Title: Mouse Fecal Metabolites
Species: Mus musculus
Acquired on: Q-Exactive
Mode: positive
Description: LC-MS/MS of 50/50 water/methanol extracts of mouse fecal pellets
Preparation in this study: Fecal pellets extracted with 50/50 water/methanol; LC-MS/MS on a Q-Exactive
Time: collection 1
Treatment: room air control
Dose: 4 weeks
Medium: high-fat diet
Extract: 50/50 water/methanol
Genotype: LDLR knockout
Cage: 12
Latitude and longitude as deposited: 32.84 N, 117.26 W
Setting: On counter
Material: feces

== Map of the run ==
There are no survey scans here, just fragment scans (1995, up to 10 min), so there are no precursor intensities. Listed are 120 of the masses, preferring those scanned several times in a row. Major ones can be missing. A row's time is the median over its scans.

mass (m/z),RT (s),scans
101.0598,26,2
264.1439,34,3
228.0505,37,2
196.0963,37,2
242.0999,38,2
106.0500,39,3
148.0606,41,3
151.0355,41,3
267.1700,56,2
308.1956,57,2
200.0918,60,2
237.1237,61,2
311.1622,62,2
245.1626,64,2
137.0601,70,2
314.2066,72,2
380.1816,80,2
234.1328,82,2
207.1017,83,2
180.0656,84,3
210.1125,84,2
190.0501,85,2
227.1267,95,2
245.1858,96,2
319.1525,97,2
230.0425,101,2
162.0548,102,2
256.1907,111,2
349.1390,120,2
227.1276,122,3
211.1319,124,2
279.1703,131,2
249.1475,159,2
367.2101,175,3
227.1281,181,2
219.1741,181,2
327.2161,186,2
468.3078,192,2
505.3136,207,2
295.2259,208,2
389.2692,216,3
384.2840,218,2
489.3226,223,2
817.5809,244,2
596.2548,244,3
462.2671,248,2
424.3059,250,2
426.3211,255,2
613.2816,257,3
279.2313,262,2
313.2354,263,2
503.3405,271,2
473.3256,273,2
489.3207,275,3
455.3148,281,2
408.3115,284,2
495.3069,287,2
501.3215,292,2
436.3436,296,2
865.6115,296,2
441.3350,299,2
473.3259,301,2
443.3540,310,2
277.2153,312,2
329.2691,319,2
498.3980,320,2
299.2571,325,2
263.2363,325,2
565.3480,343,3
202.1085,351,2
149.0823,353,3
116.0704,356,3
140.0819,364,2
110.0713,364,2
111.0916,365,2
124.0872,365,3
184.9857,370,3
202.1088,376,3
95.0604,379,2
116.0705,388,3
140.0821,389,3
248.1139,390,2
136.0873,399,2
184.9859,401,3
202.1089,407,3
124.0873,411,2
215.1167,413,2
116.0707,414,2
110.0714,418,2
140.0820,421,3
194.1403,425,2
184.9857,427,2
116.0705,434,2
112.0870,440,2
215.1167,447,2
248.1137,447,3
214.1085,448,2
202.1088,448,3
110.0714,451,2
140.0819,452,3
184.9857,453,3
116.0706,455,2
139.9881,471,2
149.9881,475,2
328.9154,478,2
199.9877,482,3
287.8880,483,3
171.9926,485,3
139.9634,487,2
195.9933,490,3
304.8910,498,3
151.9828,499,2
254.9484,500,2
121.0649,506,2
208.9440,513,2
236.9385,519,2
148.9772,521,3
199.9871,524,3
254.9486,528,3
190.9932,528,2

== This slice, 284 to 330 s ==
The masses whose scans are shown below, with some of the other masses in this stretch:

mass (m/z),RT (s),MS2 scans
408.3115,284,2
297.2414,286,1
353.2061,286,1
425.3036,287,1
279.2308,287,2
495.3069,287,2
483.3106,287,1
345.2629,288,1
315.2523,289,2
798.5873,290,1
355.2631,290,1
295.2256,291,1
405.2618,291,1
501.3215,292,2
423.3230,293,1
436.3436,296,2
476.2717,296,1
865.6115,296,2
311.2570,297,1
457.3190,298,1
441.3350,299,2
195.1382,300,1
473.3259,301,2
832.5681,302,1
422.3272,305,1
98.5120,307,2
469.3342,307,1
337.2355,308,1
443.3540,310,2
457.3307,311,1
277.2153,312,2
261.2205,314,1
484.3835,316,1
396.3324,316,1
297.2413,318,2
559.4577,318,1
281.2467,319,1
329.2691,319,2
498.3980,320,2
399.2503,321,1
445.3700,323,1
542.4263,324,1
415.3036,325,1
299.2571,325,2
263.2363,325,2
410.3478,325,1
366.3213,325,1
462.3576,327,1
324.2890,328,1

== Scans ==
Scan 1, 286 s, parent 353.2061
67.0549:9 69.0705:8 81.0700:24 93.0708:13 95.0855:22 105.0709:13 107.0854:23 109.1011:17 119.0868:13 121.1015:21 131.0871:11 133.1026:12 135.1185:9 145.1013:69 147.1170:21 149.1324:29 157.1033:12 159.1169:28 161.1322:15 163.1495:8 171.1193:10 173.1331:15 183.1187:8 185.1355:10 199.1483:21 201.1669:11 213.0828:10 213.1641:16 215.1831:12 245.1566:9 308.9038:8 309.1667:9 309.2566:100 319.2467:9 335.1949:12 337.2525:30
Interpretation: Precursor loses H2O to 335.1949. By mass alone: 173.1331 C13H17+, 163.1495 C12H19+, 159.1169 C12H15+, 149.1324 C11H17+, 147.1170 C11H15+, 145.1013 C11H13+, 121.1015 C9H13+, 119.0868 C9H11+, 109.1011 C8H13+, 107.0854 C8H11+, 105.0709 C8H9+, 95.0855 C7H11+, 93.0708 C7H9+, 81.0700 C6H9+, 69.0705 C5H9+, 67.0549 C5H7+.

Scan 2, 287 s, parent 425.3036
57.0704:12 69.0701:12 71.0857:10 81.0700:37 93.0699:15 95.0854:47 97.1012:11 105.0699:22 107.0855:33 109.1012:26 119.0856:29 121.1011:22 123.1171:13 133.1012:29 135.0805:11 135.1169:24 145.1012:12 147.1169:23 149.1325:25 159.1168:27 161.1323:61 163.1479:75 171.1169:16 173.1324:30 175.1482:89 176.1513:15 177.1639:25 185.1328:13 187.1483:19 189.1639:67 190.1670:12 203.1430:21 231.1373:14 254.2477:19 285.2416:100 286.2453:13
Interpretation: Composition C28H41O3+; not identified further. Confidence 1.00.
Peaks:
285.2416 C17H33O3+
231.1373 C15H19O2+
203.1430 C14H19O+
189.1639 C14H21+
187.1483 C14H19+
185.1328 C14H17+
177.1639 C13H21+
175.1482 C13H19+
173.1324 C13H17+
171.1169 C13H15+
163.1479 C12H19+
161.1323 C12H17+
159.1168 C12H15+
149.1325 C11H17+
147.1169 C11H15+
145.1012 C11H13+
135.1169 C10H15+
135.0805 C9H11O+
133.1012 C10H13+
123.1171 C9H15+
121.1011 C9H13+
119.0856 C9H11+
109.1012 C8H13+
107.0855 C8H11+
105.0699 C8H9+
97.1012 C7H13+
95.0854 C7H11+
93.0699 C7H9+
81.0700 C6H9+
71.0857 C5H11+
69.0701 C5H9+
57.0704 C4H9+

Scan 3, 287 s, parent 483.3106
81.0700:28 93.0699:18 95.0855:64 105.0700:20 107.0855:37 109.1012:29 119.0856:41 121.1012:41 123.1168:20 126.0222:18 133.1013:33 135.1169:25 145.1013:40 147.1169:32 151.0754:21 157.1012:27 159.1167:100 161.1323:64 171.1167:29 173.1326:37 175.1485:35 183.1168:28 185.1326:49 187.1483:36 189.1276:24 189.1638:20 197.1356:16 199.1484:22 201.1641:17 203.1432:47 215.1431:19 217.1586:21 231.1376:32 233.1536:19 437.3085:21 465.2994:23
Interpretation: Composition C30H43O5+; not identified further. Confidence 0.99.
Peaks:
465.2994 C30H41O4+
437.3085 C29H41O3+
233.1536 C15H21O2+
231.1376 C15H19O2+
217.1586 C15H21O+
215.1431 C15H19O+
203.1432 C14H19O+
201.1641 C15H21+
199.1484 C15H19+
189.1638 C14H21+
189.1276 C13H17O+
187.1483 C14H19+
185.1326 C14H17+
183.1168 C14H15+
175.1485 C13H19+
173.1326 C13H17+
171.1167 C13H15+
161.1323 C12H17+
159.1167 C12H15+
157.1012 C12H13+
151.0754 C9H11O2+
147.1169 C11H15+
145.1013 C11H13+
135.1169 C10H15+
133.1013 C10H13+
123.1168 C9H15+
121.1012 C9H13+
119.0856 C9H11+
109.1012 C8H13+
107.0855 C8H11+
105.0700 C8H9+
95.0855 C7H11+
93.0699 C7H9+
81.0700 C6H9+

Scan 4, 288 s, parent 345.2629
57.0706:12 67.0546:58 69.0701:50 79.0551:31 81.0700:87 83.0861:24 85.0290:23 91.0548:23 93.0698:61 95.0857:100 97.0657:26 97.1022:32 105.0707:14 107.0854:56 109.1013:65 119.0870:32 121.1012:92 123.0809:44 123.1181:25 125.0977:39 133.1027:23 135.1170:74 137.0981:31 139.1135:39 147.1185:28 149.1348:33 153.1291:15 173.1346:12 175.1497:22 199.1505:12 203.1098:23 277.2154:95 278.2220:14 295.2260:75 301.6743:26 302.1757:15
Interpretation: Ion C19H37O5+, likely [M+H]+ of C19H36O5; structure open. Confidence 0.94.
Peaks:
295.2260 C18H31O3+
277.2154 C18H29O2+
175.1497 C13H19+
135.1170 C10H15+
123.1181 C9H15+
123.0809 C8H11O+
121.1012 C9H13+
109.1013 C8H13+
107.0854 C8H11+
105.0707 C8H9+
97.1022 C7H13+
97.0657 C6H9O+
95.0857 C7H11+
93.0698 C7H9+
91.0548 C7H7+
85.0290 C4H5O2+
83.0861 C6H11+
81.0700 C6H9+
79.0551 C6H7+
69.0701 C5H9+
67.0546 C5H7+
57.0706 C4H9+

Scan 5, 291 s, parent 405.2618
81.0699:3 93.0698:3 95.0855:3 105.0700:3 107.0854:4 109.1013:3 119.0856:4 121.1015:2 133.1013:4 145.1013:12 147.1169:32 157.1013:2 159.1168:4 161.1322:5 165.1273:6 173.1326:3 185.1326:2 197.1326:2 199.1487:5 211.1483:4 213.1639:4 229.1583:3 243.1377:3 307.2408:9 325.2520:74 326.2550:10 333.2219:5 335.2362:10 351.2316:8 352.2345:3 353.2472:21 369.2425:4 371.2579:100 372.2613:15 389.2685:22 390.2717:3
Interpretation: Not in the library, but it fragments like a known compound (CC(CCC(=O)OCC#CCO)C1CCC2C3C(O)CC4CC(O)CCC4(C)C3CC(=O)C12C) offset by -70.0419 = -C4H6O. Ion C24H37O5+, neutral C24H36O5. The formula is firmer than the structure.
Peaks:
369.2425 C24H33O3+
351.2316 C24H31O2+
325.2520 C23H33O+
307.2408 C23H31+
243.1377 C16H19O2+
213.1639 C16H21+
211.1483 C16H19+
199.1487 C15H19+
197.1326 C15H17+
185.1326 C14H17+
173.1326 C13H17+
161.1322 C12H17+
159.1168 C12H15+
157.1013 C12H13+
147.1169 C11H15+
145.1013 C11H13+
133.1013 C10H13+
121.1015 C9H13+
119.0856 C9H11+
109.1013 C8H13+
107.0854 C8H11+
105.0700 C8H9+
95.0855 C7H11+
93.0698 C7H9+

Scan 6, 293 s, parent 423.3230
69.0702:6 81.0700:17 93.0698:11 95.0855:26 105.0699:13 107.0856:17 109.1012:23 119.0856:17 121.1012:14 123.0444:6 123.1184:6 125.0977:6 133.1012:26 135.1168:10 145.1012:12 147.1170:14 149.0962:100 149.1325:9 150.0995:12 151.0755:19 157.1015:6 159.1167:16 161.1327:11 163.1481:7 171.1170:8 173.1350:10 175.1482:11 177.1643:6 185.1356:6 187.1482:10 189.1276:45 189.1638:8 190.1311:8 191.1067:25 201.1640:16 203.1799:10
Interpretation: Composition C29H43O2+; not identified further. Confidence 0.99.
Peaks:
203.1799 C15H23+
201.1640 C15H21+
191.1067 C12H15O2+
189.1638 C14H21+
189.1276 C13H17O+
187.1482 C14H19+
177.1643 C13H21+
175.1482 C13H19+
171.1170 C13H15+
163.1481 C12H19+
161.1327 C12H17+
159.1167 C12H15+
157.1015 C12H13+
151.0755 C9H11O2+
149.1325 C11H17+
149.0962 C10H13O+
147.1170 C11H15+
145.1012 C11H13+
135.1168 C10H15+
133.1012 C10H13+
123.0444 C7H7O2+
121.1012 C9H13+
119.0856 C9H11+
109.1012 C8H13+
107.0856 C8H11+
105.0699 C8H9+
95.0855 C7H11+
93.0698 C7H9+
81.0700 C6H9+
69.0702 C5H9+

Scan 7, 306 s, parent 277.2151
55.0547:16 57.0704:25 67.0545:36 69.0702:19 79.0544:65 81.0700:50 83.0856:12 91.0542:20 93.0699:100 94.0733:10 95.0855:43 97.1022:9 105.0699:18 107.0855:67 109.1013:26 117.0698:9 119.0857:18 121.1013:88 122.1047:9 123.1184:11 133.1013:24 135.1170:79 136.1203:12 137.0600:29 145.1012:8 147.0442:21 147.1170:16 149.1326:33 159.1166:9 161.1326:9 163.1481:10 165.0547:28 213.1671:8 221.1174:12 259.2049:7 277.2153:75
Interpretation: Lipid FA 18:3;O (C18H30O3, [M+H-H2O]+), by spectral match.
Peaks:
277.2153 C18H29O2+ precursor
163.1481 C12H19+
161.1326 C12H17+
159.1166 C12H15+
149.1326 C11H17+
147.1170 C11H15+
145.1012 C11H13+
137.0600 C8H9O2+
135.1170 C10H15+
133.1013 C10H13+
121.1013 C9H13+
119.0857 C9H11+
117.0698 C9H9+
109.1013 C8H13+
107.0855 C8H11+
105.0699 C8H9+
97.1022 C7H13+
95.0855 C7H11+
93.0699 C7H9+
91.0542 C7H7+
83.0856 C6H11+
81.0700 C6H9+
79.0544 C6H7+
69.0702 C5H9+
67.0545 C5H7+
57.0704 C4H9+
55.0547 C4H7+

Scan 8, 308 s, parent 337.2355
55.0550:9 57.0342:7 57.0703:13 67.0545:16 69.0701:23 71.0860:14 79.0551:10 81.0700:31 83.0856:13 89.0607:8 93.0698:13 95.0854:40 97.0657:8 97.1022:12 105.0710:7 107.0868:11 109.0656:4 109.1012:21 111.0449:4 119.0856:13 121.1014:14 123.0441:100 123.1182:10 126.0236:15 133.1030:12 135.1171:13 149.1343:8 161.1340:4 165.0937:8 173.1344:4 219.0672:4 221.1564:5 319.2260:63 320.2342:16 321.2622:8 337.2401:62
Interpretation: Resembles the [M+H]+ spectrum of FA 20:4 (m/z 305.2475); the precursor differs by +O2. Formula C20H32O4, [M+H]+. Treat the relationship as a lead only.
Peaks:
337.2401 C20H33O4+ precursor
319.2260 C20H31O3+
135.1171 C10H15+
123.1182 C9H15+
123.0441 C7H7O2+
121.1014 C9H13+
119.0856 C9H11+
111.0449 C6H7O2+
109.1012 C8H13+
107.0868 C8H11+
105.0710 C8H9+
97.1022 C7H13+
95.0854 C7H11+
93.0698 C7H9+
83.0856 C6H11+
81.0700 C6H9+
79.0551 C6H7+
71.0860 C5H11+
69.0701 C5H9+
67.0545 C5H7+
57.0703 C4H9+
55.0550 C4H7+

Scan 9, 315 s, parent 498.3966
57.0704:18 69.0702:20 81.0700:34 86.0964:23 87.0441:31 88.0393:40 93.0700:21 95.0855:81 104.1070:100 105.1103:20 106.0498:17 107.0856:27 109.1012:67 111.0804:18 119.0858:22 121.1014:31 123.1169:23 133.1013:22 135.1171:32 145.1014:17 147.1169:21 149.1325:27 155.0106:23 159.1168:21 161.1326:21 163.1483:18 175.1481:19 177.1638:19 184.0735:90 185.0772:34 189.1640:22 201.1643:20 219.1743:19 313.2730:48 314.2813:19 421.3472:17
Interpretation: By mass alone: 163.1483 C12H19+, 161.1326 C12H17+, 159.1168 C12H15+, 149.1325 C11H17+, 147.1169 C11H15+, 145.1014 C11H13+, 135.1171 C10H15+, 133.1013 C10H13+, 123.1169 C9H15+, 121.1014 C9H13+, 119.0858 C9H11+, 109.1012 C8H13+, 107.0856 C8H11+, 106.0498 C3H8NO3+, 104.1070 C5H14NO+, 95.0855 C7H11+, 93.0700 C7H9+, 88.0393 C3H6NO2+, 87.0441 C4H7O2+, 86.0964 C5H12N+, 81.0700 C6H9+, 69.0702 C5H9+, 57.0704 C4H9+. Possible markers: 104.1070 (choline).

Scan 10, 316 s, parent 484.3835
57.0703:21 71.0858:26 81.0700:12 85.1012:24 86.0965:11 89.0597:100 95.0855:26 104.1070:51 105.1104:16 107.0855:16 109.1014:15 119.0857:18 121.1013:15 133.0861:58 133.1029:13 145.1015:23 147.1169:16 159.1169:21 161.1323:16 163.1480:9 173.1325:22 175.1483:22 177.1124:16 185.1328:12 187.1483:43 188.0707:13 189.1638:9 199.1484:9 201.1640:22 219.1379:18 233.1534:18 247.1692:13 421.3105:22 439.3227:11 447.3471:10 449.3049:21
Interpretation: Composition C24H54NO8+; not identified further. Confidence 0.95. Class: Organooxygen compounds. This scan alone may not settle the call.
Peaks:
247.1692 C16H23O2+
233.1534 C15H21O2+
219.1379 C14H19O2+
201.1640 C15H21+
199.1484 C15H19+
189.1638 C14H21+
187.1483 C14H19+
185.1328 C14H17+
177.1124 C8H17O4+
175.1483 C13H19+
173.1325 C13H17+
163.1480 C12H19+
161.1323 C12H17+
159.1169 C12H15+
147.1169 C11H15+
145.1015 C11H13+
133.0861 C6H13O3+
121.1013 C9H13+
119.0857 C9H11+
109.1014 C8H13+
107.0855 C8H11+
95.0855 C7H11+
89.0597 C4H9O2+
85.1012 C6H13+
81.0700 C6H9+
71.0858 C5H11+
57.0703 C4H9+

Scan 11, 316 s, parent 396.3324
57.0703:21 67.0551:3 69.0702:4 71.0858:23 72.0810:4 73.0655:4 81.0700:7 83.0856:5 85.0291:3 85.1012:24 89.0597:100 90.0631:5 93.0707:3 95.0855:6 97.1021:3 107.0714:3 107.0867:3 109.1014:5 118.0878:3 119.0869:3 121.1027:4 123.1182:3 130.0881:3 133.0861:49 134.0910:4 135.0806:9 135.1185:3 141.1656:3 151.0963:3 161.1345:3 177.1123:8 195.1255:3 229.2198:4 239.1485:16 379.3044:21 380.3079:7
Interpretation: Tentatively 2-[2-[2-[2-(2-decoxyethoxy)ethoxy]ethoxy]ethoxy]ethanol, CCCCCCCCCCOCCOCCOCCOCCOCCO or a related isomer (C20H42O6, [M+NH4]+). Confidence 0.51.
Peaks:
379.3044 C20H43O6+
239.1485 C10H23O6+
177.1123 C8H17O4+
135.0806 C9H11O+
133.0861 C6H13O3+
109.1014 C8H13+
95.0855 C7H11+
89.0597 C4H9O2+
85.1012 C6H13+
83.0856 C6H11+
81.0700 C6H9+
71.0858 C5H11+
69.0702 C5H9+
57.0703 C4H9+

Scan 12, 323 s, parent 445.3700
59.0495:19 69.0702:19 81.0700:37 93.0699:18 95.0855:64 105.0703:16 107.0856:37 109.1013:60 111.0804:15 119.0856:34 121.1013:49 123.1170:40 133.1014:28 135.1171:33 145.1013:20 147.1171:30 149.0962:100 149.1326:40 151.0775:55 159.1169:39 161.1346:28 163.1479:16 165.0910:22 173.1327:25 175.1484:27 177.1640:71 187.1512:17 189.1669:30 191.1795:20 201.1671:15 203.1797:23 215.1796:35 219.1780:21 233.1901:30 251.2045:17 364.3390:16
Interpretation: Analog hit: Uvaol | CC1CCC2(CO)CCC3(C)C(=CCC4C5(C)CCC(O)C(C)(C)C5CCC43C)C2C1C | [M+H]+ | delta +1.9793 | +O -CH2. Likely C29H48O3, observed as [M+H]+. Treat the relationship as a lead only.
Peaks:
215.1796 C16H23+
203.1797 C15H23+
191.1795 C14H23+
177.1640 C13H21+
175.1484 C13H19+
173.1327 C13H17+
165.0910 C10H13O2+
163.1479 C12H19+
159.1169 C12H15+
149.1326 C11H17+
149.0962 C10H13O+
147.1171 C11H15+
145.1013 C11H13+
135.1171 C10H15+
133.1014 C10H13+
123.1170 C9H15+
121.1013 C9H13+
119.0856 C9H11+
111.0804 C7H11O+
109.1013 C8H13+
107.0856 C8H11+
105.0703 C8H9+
95.0855 C7H11+
93.0699 C7H9+
81.0700 C6H9+
69.0702 C5H9+
59.0495 C3H7O+

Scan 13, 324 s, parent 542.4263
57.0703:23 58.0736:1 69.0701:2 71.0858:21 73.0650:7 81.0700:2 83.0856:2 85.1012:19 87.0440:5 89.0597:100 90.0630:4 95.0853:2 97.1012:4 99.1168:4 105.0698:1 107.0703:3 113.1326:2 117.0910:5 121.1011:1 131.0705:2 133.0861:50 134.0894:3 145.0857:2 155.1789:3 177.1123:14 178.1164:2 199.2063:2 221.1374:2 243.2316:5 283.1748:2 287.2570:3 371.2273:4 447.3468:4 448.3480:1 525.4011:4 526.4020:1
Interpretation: Tentatively CCCCCCCCCCCOCCOCCOCCOCCOCCOCCOCCOCCO or a related isomer (C27H56O9, [M+NH4]+). Confidence 0.60.
Peaks:
525.4011 C27H57O9+
243.2316 C15H31O2+
177.1123 C8H17O4+
133.0861 C6H13O3+
117.0910 C6H13O2+
89.0597 C4H9O2+
87.0440 C4H7O2+
85.1012 C6H13+
73.0650 C4H9O+
71.0858 C5H11+
57.0703 C4H9+

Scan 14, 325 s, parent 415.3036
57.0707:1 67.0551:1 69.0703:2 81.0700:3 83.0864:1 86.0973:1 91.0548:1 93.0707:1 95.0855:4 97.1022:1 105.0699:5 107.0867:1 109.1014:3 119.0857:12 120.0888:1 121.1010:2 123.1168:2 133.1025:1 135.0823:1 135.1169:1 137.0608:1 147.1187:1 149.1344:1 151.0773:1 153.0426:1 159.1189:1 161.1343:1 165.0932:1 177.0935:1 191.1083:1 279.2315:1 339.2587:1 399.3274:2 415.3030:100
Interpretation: Ion C21H44NaO6+, likely [M+Na]+ of C21H44O6; structure open. Confidence 0.92. Class: Organooxygen compounds. This ion alone may not settle the call.
Peaks:
415.3030 C21H44NaO6+ precursor
137.0608 C8H9O2+
135.1169 C10H15+
133.1025 C10H13+
123.1168 C9H15+
121.1010 C9H13+
119.0857 C9H11+
109.1014 C8H13+
107.0867 C8H11+
105.0699 C8H9+
97.1022 C7H13+
95.0855 C7H11+
93.0707 C7H9+
91.0548 C7H7+
83.0864 C6H11+
81.0700 C6H9+
69.0703 C5H9+
67.0551 C5H7+
57.0707 C4H9+

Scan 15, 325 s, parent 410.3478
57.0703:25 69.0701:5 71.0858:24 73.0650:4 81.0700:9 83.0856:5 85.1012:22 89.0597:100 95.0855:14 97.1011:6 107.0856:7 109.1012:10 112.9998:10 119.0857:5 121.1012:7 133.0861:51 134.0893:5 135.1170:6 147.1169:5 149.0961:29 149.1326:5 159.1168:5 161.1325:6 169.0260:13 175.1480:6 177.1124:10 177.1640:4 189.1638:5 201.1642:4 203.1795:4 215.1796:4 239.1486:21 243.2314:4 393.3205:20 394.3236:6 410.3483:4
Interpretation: Comes out with scan 14, and together they fit one molecule, C21H44O6, as [M+Na]+ there and [M+NH4]+ here. That would make the ion C21H48NO6+.
Peaks:
410.3483 C21H48NO6+ precursor
393.3205 C21H45O6+
239.1486 C10H23O6+
203.1795 C15H23+
189.1638 C14H21+
177.1640 C13H21+
175.1480 C13H19+
161.1325 C12H17+
159.1168 C12H15+
149.1326 C11H17+
149.0961 C10H13O+
147.1169 C11H15+
135.1170 C10H15+
121.1012 C9H13+
119.0857 C9H11+
109.1012 C8H13+
107.0856 C8H11+
97.1011 C7H13+
95.0855 C7H11+
85.1012 C6H13+
83.0856 C6H11+
81.0700 C6H9+
71.0858 C5H11+
69.0701 C5H9+
57.0703 C4H9+
Ranked candidates for C21H44O6 [M+NH4]+:
2-[2-[2-[2-(2-undecoxyethoxy)ethoxy]ethoxy]ethoxy]ethanol, CCCCCCCCCCCOCCOCCOCCOCCOCCO 48%
CCCCCCC(C)CCCOCCOCCOCCOCCOCCO 3%
something else 49%

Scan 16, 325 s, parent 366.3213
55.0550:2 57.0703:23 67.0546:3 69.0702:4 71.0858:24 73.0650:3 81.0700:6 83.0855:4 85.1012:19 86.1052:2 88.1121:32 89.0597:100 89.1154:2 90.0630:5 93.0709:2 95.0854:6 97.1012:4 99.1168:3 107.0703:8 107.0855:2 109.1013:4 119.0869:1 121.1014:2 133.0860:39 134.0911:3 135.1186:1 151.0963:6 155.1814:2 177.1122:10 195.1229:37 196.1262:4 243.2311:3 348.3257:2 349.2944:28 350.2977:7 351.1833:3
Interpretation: Composition C19H44NO5+; not identified further. Confidence 1.00. Class: Organooxygen compounds.
Peaks:
349.2944 C19H41O5+
195.1229 C8H19O5+
151.0963 C6H15O4+
107.0703 C4H11O3+
97.1012 C7H13+
95.0854 C7H11+
85.1012 C6H13+
81.0700 C6H9+
71.0858 C5H11+
57.0703 C4H9+

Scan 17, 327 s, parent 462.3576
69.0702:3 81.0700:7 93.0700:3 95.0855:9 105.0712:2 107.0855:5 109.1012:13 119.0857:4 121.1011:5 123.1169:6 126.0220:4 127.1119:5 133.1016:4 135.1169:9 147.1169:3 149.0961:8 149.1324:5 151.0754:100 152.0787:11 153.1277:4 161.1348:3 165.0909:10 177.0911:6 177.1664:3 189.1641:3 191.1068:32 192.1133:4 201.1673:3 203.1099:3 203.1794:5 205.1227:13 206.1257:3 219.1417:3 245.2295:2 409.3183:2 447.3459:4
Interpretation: Ion C28H48NO4+, likely [M+NH4]+ of C28H44O4; structure open. Confidence 0.98. Class: Prenol lipids.
Peaks:
205.1227 C13H17O2+
203.1794 C15H23+
191.1068 C12H15O2+
177.0911 C11H13O2+
165.0909 C10H13O2+
153.1277 C10H17O+
151.0754 C9H11O2+
149.1324 C11H17+
149.0961 C10H13O+
135.1169 C10H15+
133.1016 C10H13+
127.1119 C8H15O+
123.1169 C9H15+
121.1011 C9H13+
109.1012 C8H13+
107.0855 C8H11+
95.0855 C7H11+
81.0700 C6H9+

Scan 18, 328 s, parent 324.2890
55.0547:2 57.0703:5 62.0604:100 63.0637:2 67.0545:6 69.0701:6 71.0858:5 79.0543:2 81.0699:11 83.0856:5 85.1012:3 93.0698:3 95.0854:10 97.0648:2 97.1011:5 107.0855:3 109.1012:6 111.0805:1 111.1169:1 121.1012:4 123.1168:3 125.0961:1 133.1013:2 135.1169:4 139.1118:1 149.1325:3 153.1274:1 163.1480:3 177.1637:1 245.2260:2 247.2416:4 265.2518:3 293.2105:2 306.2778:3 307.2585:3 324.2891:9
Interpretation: Lipid NAE 18:2 (C20H37NO2, [M+H]+); chains and positions are not fixed. Confidence 0.96.
Peaks:
324.2891 C20H38NO2+ precursor
109.1012 C8H13+
97.1011 C7H13+
95.0854 C7H11+
83.0856 C6H11+
81.0699 C6H9+
71.0858 C5H11+
69.0701 C5H9+
67.0545 C5H7+
62.0604 C2H8NO+
57.0703 C4H9+

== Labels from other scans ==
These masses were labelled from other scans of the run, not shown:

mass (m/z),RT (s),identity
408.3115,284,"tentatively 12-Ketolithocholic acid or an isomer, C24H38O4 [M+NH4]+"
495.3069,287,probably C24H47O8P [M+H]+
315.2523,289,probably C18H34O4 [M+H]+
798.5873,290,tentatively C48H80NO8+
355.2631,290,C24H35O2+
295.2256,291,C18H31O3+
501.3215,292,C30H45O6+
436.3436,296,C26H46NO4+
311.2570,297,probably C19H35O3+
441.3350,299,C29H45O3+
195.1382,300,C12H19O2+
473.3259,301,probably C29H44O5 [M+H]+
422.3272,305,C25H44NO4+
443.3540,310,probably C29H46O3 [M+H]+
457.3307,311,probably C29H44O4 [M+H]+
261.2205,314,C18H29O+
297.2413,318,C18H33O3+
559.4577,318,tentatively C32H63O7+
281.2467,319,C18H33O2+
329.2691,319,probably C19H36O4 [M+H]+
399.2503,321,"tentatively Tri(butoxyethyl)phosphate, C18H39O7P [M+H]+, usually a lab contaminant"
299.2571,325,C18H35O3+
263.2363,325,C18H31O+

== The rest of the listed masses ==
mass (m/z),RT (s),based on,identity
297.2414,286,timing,probably [M+H-H2O]+ of the molecule that gives 315.2523 (C18H34O4)
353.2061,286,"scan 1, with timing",probably [M+K]+ of the molecule that gives 315.2523 (C18H34O4)
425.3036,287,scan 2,C28H41O3+
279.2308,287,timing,probably [M+H-2H2O]+ of the molecule that gives 315.2523 (C18H34O4)
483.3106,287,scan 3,C30H43O5+
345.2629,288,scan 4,probably C19H36O5 [M+H]+
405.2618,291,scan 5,C24H37O5+
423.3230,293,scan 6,C29H43O2+
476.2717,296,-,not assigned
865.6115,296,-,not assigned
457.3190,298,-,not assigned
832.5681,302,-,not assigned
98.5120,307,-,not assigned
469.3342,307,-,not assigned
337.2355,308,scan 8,probably C20H32O4 [M+H]+
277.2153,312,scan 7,"putatively FA 18:3;O, C18H30O3 [M+H-H2O]+"
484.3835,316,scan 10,probably C24H54NO8+
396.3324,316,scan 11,"tentatively 2-[2-[2-[2-(2-decoxyethoxy)ethoxy]ethoxy]ethoxy]ethanol or an isomer, C20H42O6 [M+NH4]+, usually a lab contaminant"
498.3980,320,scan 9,not assigned
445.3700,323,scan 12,probably C29H48O3 [M+H]+
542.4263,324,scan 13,"tentatively CCCCCCCCCCCOCCOCCOCCOCCOCCOCCOCCOCCO or an isomer, C27H56O9 [M+NH4]+, usually a lab contaminant"
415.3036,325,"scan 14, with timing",probably [M+Na]+ of the molecule that gives 410.3478 (C21H44O6)
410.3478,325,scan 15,probably C21H44O6 [M+NH4]+
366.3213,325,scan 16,C19H44NO5+
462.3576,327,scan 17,probably C28H44O4 [M+NH4]+
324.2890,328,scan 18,"NAE 18:2, C20H37NO2 [M+H]+"

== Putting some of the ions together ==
- At 289 s, 4 masses probably come from one molecule, C18H34O4: 315.2523 [M+H]+, 353.2061 [M+K]+, 297.2414 [M+H-H2O]+ and 279.2308 [M+H-2H2O]+.
- At 325 s, 2 masses probably come from one molecule, C21H44O6: 410.3478 [M+NH4]+ and 415.3036 [M+Na]+.